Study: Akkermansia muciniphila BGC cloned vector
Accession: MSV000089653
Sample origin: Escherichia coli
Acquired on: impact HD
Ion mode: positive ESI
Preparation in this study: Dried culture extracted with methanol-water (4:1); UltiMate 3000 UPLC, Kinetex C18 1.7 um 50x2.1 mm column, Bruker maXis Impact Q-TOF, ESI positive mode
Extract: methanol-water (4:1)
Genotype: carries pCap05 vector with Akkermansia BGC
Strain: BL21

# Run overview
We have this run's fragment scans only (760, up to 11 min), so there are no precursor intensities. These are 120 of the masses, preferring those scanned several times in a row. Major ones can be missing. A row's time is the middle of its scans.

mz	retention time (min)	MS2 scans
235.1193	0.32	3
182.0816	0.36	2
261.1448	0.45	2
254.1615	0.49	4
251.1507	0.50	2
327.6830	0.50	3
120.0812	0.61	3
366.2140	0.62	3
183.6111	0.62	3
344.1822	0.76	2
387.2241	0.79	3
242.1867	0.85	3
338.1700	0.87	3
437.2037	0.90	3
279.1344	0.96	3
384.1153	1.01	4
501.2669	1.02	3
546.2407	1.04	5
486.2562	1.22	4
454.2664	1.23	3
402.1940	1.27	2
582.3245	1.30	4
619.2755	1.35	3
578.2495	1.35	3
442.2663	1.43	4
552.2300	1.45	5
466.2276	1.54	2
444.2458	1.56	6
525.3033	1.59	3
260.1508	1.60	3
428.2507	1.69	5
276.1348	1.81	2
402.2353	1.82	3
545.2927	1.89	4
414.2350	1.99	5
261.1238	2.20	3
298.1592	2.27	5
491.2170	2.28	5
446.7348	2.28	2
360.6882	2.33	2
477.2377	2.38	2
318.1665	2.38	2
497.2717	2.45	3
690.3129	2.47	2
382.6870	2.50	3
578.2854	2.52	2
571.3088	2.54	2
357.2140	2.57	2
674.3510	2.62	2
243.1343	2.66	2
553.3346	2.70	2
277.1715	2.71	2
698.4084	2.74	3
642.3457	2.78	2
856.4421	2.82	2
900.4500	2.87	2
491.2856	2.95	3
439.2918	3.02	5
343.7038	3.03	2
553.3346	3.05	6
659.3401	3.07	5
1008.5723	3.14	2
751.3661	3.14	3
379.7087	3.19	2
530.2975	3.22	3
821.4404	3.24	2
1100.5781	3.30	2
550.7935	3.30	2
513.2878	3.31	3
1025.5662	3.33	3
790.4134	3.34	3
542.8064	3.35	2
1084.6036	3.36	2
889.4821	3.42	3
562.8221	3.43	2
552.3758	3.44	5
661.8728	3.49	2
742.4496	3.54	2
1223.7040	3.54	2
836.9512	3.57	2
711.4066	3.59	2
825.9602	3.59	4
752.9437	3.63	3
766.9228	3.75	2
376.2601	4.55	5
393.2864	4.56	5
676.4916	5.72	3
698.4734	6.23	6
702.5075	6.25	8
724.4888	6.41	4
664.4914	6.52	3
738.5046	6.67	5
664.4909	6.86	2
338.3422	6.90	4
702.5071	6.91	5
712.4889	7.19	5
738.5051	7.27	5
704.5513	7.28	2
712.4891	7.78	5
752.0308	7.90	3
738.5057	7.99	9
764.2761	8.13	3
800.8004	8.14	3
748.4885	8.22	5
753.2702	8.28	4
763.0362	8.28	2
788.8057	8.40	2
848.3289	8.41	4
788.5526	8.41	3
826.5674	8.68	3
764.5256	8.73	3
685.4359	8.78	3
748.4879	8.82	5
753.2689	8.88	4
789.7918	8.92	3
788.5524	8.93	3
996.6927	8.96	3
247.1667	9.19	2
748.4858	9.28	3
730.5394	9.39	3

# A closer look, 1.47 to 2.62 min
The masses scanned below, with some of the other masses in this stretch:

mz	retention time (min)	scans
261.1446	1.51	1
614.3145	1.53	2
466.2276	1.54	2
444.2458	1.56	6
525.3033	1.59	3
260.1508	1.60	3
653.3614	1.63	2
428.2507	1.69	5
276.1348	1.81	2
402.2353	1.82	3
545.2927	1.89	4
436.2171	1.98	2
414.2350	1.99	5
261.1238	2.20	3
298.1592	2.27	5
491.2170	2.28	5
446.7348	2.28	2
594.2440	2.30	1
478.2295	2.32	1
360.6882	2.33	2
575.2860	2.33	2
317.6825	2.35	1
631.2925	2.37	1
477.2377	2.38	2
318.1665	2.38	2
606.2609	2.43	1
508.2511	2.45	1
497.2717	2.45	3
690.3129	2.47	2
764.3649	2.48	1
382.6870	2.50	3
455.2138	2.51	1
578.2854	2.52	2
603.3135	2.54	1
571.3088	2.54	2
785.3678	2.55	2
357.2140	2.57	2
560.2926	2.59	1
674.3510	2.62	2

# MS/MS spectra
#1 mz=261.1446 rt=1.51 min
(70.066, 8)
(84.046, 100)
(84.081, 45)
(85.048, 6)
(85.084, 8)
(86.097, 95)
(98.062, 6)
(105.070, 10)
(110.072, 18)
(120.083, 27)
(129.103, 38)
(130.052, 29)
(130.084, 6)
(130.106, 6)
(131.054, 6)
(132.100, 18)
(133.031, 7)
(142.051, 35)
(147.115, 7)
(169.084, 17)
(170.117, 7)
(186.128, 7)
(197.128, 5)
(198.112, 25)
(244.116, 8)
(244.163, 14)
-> Ion formula probably C11H21N2O5+. The call may need more than this one scan.
Peak assignments: 197.128 C10H17N2O2+ loss of CH2O2 + H2O; 170.117 C9H16NO2+ loss of C2H5NO3; 142.051 C6H8NO3+; 129.103 C6H13N2O+; 105.070 C8H9+; 86.097 C5H12N+; 84.081 C5H10N+; 84.046 C4H6NO+; 70.066 C4H8N+

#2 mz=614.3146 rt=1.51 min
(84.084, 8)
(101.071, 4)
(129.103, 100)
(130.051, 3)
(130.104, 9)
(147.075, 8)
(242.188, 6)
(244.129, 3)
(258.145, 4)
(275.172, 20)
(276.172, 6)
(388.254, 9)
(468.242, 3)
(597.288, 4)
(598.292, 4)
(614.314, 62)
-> Ion formula probably C26H44N7O10+.
Peak assignments: 614.314 C26H44N7O10+ (precursor); 275.172 C11H23N4O4+; 129.103 C6H13N2O+; 101.071 C4H9N2O+

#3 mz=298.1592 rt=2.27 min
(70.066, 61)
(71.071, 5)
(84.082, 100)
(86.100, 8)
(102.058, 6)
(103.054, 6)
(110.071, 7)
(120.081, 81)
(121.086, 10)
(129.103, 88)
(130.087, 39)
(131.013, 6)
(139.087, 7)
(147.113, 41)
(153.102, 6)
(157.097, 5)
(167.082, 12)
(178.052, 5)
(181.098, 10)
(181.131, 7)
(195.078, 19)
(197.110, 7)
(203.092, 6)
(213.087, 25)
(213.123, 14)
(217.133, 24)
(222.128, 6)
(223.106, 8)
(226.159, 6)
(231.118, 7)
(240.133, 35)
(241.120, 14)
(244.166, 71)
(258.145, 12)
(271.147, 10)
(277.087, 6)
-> Neutral losses: HCN to 271.147. Small ions: 167.082 C8H11N2O2+, 153.102 C8H13N2O+, 139.087 C7H11N2O+, 130.087 C6H12NO2+, 129.103 C6H13N2O+, 120.081 C8H10N+, 110.071 C5H8N3+.

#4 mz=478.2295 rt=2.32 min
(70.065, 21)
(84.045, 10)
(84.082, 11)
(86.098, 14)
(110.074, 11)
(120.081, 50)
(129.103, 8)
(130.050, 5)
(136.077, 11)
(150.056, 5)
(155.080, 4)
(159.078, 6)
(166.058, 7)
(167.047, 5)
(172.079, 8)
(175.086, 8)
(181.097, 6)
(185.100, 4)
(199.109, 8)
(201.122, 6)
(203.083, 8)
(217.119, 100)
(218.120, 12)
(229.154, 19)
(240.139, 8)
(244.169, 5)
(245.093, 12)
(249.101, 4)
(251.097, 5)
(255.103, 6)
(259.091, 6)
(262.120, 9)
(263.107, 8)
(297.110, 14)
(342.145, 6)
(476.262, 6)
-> Ion formula probably C22H32N5O7+. This scan alone may not settle the call.
Peak assignments: 297.110 C13H17N2O6+; 262.120 C13H16N3O3+; 245.093 C13H13N2O3+; 240.139 C16H18NO+; 217.119 C9H17N2O4+; 181.097 C9H13N2O2+; 159.078 C6H11N2O3+; 150.056 C8H8NO2+; 136.077 C8H10NO+; 130.050 C5H8NO3+; 129.103 C6H13N2O+; 120.081 C8H10N+; 84.082 C5H10N+; 84.045 C4H6NO+; 70.065 C4H8N+

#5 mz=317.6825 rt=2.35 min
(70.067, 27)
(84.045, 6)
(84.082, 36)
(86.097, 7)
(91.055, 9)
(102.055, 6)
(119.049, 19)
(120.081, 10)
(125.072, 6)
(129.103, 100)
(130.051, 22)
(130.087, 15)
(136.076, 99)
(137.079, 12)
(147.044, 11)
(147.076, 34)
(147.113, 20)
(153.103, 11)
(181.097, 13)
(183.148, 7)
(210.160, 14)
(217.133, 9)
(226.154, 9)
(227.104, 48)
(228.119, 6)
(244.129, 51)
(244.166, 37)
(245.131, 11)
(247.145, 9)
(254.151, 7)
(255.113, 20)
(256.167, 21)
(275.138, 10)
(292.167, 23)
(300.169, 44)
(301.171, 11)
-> Small ions: 102.055 C4H8NO2+, 91.055 C7H7+, 86.097 C5H12N+, 84.082 C5H10N+, 84.045 C4H6NO+.

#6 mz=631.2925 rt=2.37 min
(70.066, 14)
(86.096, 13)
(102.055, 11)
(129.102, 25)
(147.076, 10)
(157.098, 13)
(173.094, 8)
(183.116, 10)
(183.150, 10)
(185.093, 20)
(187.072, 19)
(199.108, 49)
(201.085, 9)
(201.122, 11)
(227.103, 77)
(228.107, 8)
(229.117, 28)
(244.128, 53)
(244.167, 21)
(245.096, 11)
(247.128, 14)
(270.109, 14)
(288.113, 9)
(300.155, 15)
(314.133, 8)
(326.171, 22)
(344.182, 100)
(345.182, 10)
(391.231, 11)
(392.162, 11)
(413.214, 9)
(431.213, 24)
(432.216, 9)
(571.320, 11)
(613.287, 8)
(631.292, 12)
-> Ion C26H43N6O12+, likely [M+H]+ of C26H42N6O12; structure open.
Peak assignments: 631.292 C26H43N6O12+ (precursor); 431.213 C17H35O12+; 413.214 C16H33N2O10+; 392.162 C10H26N5O11+; 391.231 C15H31N6O6+; 345.182 C19H25N2O4+; 344.182 C15H26N3O6+; 326.171 C13H22N6O4+•; 300.155 C11H20N6O4+•; 270.109 C11H16N3O5+; 245.096 C16H11N3+•; 244.167 C11H22N3O3+; 244.128 C8H16N6O3+•; 229.117 C8H15N5O3+•; 227.103 C10H15N2O4+; 199.108 C9H15N2O3+; 185.093 C8H13N2O3+; 183.150 C10H19N2O+; 157.098 C7H13N2O2+; 147.076 C5H11N2O3+; 129.102 C6H13N2O+; 102.055 C4H8NO2+; 86.096 C5H12N+; 70.066 C4H8N+

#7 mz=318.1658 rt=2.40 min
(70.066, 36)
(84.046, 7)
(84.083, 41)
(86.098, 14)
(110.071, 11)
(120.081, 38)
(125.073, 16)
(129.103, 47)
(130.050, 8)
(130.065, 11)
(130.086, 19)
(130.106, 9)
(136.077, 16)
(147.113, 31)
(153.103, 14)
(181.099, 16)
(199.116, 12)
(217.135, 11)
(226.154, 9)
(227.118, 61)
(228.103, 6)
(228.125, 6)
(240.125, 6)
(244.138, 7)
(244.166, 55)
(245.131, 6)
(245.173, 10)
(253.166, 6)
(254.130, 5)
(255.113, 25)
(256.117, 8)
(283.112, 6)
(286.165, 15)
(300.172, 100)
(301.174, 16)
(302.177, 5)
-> Ion formula probably C13H24N3O6+. This scan alone may not settle the call.

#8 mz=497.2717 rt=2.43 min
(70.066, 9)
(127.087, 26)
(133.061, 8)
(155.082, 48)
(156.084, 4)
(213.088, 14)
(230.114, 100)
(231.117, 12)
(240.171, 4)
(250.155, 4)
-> [M+H]+ of C22H36N6O7; a weak lead is CCC(C)C(NC(=O)C1CCCN1C(=O)CN)C(=O)N1CCCC1C(=O)NC(CC(N)=O)C(=O)O or something close to it. Class: Polypeptides.
Peak assignments: 230.114 C9H16N3O4+; 213.088 C9H13N2O4+; 155.082 C7H11N2O2+; 133.061 C4H9N2O3+; 127.087 C6H11N2O+; 70.066 C4H8N+

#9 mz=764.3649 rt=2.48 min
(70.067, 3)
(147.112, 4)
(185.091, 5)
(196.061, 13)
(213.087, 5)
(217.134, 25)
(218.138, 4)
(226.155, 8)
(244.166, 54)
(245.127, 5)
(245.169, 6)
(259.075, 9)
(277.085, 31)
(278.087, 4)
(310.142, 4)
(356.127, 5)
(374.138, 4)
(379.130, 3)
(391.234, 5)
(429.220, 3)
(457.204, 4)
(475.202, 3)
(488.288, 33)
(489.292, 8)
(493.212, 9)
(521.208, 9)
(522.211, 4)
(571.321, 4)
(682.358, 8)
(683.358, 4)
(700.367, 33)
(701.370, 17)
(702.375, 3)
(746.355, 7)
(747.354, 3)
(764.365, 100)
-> Ion C35H54N7O10S+, likely [M+H]+ of C35H53N7O10S; structure open. Class: Polypeptides.
Peak assignments: 764.365 C35H54N7O10S+ (precursor); 746.355 C35H52N7O9S+ loss of H2O; 700.367 C34H50N7O9+ loss of CH4OS; 682.358 C34H48N7O8+; 521.208 C24H33N4O7S+; 429.220 C15H33N4O10+; 391.234 C19H35O8+; 374.138 C19H16N7O2+; 310.142 C15H16N7O+; 244.166 C11H22N3O3+; 226.155 C11H20N3O2+; 217.134 C13H17N2O+; 196.061 C9H10NO4+; 147.112 C6H15N2O2+
Ranked candidates for C35H53N7O10S [M+H]+: CS(=O)CCC(NC(=O)C(N)CCC(=O)O)C(=O)N1CCCC1C(=O)NC(Cc1ccccc1)C(=O)N1CCCC1C(=O)NC(CCCCN)C(=O)O (in silico): 23%; not listed: 77%

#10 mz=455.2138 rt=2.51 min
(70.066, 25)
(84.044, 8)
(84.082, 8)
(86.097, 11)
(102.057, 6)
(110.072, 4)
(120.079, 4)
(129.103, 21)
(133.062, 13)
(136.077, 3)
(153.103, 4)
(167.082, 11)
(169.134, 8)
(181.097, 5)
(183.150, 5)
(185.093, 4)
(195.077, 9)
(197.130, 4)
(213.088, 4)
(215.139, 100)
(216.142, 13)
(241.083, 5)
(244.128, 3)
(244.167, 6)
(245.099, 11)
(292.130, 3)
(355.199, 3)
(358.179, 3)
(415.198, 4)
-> Ion formula probably C20H31N4O8+.
Peak assignments: 245.099 C6H17N2O8+; 241.083 C10H13N2O5+; 215.139 C10H19N2O3+; 195.077 C9H11N2O3+; 183.150 C10H19N2O+; 181.097 C9H13N2O2+; 169.134 C9H17N2O+; 167.082 C8H11N2O2+; 153.103 C8H13N2O+; 133.062 C4H9N2O3+; 129.103 C6H13N2O+; 110.072 C5H8N3+; 86.097 C5H12N+; 84.082 C5H10N+; 84.044 C4H6NO+; 70.066 C4H8N+
Ranked candidates for C20H32N4O9 [M+H-H2O]+: CC(C)C(NC(=O)C1CCCN1C(=O)C(CCC(=O)O)NC(=O)C(N)CCC(=O)O)C(=O)O (in silico): 19%; not listed: 81%

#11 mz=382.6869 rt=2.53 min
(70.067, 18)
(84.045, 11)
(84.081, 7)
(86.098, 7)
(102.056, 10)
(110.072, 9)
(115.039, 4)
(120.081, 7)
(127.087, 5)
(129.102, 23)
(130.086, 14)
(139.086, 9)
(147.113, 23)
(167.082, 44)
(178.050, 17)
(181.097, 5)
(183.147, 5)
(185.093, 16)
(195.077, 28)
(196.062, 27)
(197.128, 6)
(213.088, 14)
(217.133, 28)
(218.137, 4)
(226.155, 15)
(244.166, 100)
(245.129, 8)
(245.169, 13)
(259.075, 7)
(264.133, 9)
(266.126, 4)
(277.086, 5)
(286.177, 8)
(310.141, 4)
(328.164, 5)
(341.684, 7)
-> Small ions: 167.082 C8H11N2O2+, 147.113 C6H15N2O2+, 130.086 C6H12NO2+, 129.102 C6H13N2O+, 120.081 C8H10N+, 84.081 C5H10N+.

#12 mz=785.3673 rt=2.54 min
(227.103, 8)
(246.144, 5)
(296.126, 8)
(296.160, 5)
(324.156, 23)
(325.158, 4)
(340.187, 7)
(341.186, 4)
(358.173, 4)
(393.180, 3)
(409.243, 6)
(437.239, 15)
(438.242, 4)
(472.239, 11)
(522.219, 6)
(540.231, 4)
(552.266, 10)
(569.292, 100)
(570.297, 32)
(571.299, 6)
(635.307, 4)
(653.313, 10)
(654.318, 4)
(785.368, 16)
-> Ion formula probably C33H53N8O14+.
Peak assignments: 785.368 C33H53N8O14+ (precursor); 653.313 C24H45N8O13+; 522.219 C22H36NO13+; 437.239 C20H37O10+; 340.187 C16H26N3O5+; 324.156 C15H22N3O5+; 227.103 C10H15N2O4+

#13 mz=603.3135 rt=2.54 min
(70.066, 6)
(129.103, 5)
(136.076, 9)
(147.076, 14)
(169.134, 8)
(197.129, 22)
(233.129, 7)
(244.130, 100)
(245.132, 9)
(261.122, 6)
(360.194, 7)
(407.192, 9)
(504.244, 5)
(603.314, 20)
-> [M+H]+ of C29H42N6O8; probably CC(C)C(N)C(=O)N1CCCC1C(=O)NC(Cc1ccc(O)cc1)C(=O)N1CCCC1C(=O)NC(CCC(N)=O)C(=O)O or a near isomer. Class: Polypeptides.
Peak assignments: 603.314 C29H43N6O8+ (precursor); 360.194 C19H26N3O4+; 244.130 C10H18N3O4+; 233.129 C13H17N2O2+; 197.129 C10H17N2O2+; 169.134 C9H17N2O+; 147.076 C5H11N2O3+; 136.076 C8H10NO+; 129.103 C6H13N2O+; 70.066 C4H8N+

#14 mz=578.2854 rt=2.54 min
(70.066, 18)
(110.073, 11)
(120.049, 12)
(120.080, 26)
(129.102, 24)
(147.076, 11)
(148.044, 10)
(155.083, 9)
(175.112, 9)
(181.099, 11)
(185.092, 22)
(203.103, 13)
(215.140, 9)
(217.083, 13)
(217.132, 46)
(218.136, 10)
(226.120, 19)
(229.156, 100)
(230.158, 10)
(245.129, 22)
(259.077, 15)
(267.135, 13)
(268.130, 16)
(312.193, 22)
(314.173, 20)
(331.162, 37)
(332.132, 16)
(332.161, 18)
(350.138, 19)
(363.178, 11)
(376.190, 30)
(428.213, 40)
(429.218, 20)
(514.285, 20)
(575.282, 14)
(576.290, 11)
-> Ion formula probably C24H44N5O9S+.
Peak assignments: 376.190 C21H28O6+•; 363.178 C15H27N2O8+; 350.138 C13H24N3O6S+; 332.161 C9H26N5O6S+; 331.162 C13H23N4O6+; 314.173 C16H26O6+•; 312.193 C15H26N3O4+; 268.130 C12H18N3O4+; 267.135 C13H19N2O4+; 259.077 C6H15N2O9+; 245.129 C14H17N2O2+; 229.156 C11H21N2O3+; 226.120 C10H16N3O3+; 217.083 C8H13N2O5+; 215.140 C10H19N2O3+; 203.103 C8H15N2O4+; 185.092 C8H13N2O3+; 175.112 C12H15O+; 148.044 C5H10NO2S+; 129.102 C6H13N2O+; 120.080 C8H10N+; 120.049 C4H10NOS+; 70.066 C4H8N+

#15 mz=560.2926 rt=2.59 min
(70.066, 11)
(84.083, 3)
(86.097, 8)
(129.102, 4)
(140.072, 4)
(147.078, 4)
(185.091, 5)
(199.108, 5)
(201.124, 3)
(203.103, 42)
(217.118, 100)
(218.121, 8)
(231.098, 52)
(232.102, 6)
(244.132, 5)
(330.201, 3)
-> Ion C24H42N5O10+, likely [M+H]+ of C24H41N5O10; structure open.
Peak assignments: 231.098 C9H15N2O5+; 217.118 C9H17N2O4+; 203.103 C8H15N2O4+; 199.108 C9H15N2O3+; 140.072 C7H10NO2+; 129.102 C6H13N2O+; 86.097 C5H12N+; 70.066 C4H8N+

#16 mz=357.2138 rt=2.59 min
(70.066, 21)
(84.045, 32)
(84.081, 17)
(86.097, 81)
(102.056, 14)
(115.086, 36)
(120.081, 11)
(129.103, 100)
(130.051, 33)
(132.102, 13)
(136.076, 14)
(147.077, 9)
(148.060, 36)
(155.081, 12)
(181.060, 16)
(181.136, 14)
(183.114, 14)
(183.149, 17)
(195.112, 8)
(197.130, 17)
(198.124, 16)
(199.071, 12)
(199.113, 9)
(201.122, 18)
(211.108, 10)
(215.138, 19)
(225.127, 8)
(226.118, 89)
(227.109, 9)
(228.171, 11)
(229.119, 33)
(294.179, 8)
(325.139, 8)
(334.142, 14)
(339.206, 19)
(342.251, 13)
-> Ion C16H29N4O5+, likely [M+H]+ of C16H28N4O5; structure open.
Peak assignments: 229.119 C10H17N2O4+; 228.171 C11H22N3O2+; 211.108 C10H15N2O3+; 199.113 C14H15O+; 198.124 C9H16N3O2+; 197.130 C10H17N2O2+; 183.149 C10H19N2O+; 183.114 C9H15N2O2+; 155.081 C7H11N2O2+; 147.077 C5H11N2O3+; 136.076 C8H10NO+; 132.102 C6H14NO2+; 130.051 C5H8NO3+; 129.103 C6H13N2O+; 120.081 C8H10N+; 102.056 C4H8NO2+; 86.097 C5H12N+; 84.081 C5H10N+; 84.045 C4H6NO+; 70.066 C4H8N+

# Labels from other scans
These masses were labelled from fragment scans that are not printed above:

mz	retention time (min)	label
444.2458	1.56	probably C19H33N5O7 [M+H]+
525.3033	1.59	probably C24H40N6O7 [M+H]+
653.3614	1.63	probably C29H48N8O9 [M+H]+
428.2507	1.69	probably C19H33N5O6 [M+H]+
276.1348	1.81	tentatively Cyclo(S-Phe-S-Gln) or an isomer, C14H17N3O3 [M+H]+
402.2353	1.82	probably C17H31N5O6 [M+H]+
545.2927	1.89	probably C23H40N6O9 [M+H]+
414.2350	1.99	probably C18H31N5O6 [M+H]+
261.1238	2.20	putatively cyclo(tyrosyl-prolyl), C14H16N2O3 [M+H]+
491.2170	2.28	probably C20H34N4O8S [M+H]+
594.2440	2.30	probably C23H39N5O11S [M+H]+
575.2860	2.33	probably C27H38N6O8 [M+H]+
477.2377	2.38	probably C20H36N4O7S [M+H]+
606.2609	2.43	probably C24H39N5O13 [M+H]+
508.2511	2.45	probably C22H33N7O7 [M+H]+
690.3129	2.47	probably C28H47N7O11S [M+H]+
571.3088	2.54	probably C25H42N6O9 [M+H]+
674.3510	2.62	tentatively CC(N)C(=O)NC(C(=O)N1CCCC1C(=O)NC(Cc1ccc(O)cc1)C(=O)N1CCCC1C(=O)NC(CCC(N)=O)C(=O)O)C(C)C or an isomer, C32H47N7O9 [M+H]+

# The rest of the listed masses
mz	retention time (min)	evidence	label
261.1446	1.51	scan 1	tentatively C11H21N2O5+
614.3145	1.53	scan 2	tentatively C26H44N7O10+
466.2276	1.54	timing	probably [M+Na]+ of the molecule that gives 444.2458 (C19H33N5O7)
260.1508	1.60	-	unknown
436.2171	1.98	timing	probably [M+Na]+ of the molecule that gives 414.2350 (C18H31N5O6)
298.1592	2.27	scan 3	unknown
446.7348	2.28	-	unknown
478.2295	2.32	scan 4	tentatively C22H32N5O7+
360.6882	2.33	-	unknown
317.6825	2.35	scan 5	unknown
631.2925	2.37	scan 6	probably C26H42N6O12 [M+H]+
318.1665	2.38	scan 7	tentatively C13H24N3O6+
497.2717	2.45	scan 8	tentatively CCC(C)C(NC(=O)C1CCCN1C(=O)CN)C(=O)N1CCCC1C(=O)NC(CC(N)=O)C(=O)O or an isomer, C22H36N6O7 [M+H]+
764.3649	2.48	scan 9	probably C35H53N7O10S [M+H]+
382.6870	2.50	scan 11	unknown
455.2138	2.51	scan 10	tentatively C20H31N4O8+
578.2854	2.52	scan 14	tentatively C24H44N5O9S+
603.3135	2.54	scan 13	likely CC(C)C(N)C(=O)N1CCCC1C(=O)NC(Cc1ccc(O)cc1)C(=O)N1CCCC1C(=O)NC(CCC(N)=O)C(=O)O or an isomer, C29H42N6O8 [M+H]+
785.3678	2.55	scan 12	tentatively C33H53N8O14+
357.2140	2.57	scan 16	probably C16H28N4O5 [M+H]+
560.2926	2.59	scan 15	probably C24H41N5O10 [M+H]+

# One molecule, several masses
- At 1.56 min, 2 masses probably come from one molecule, C19H33N5O7: 444.2458 [M+H]+ and 466.2276 [M+Na]+.
- At 1.99 min, 2 masses probably come from one molecule, C18H31N5O6: 414.2350 [M+H]+ and 436.2171 [M+Na]+.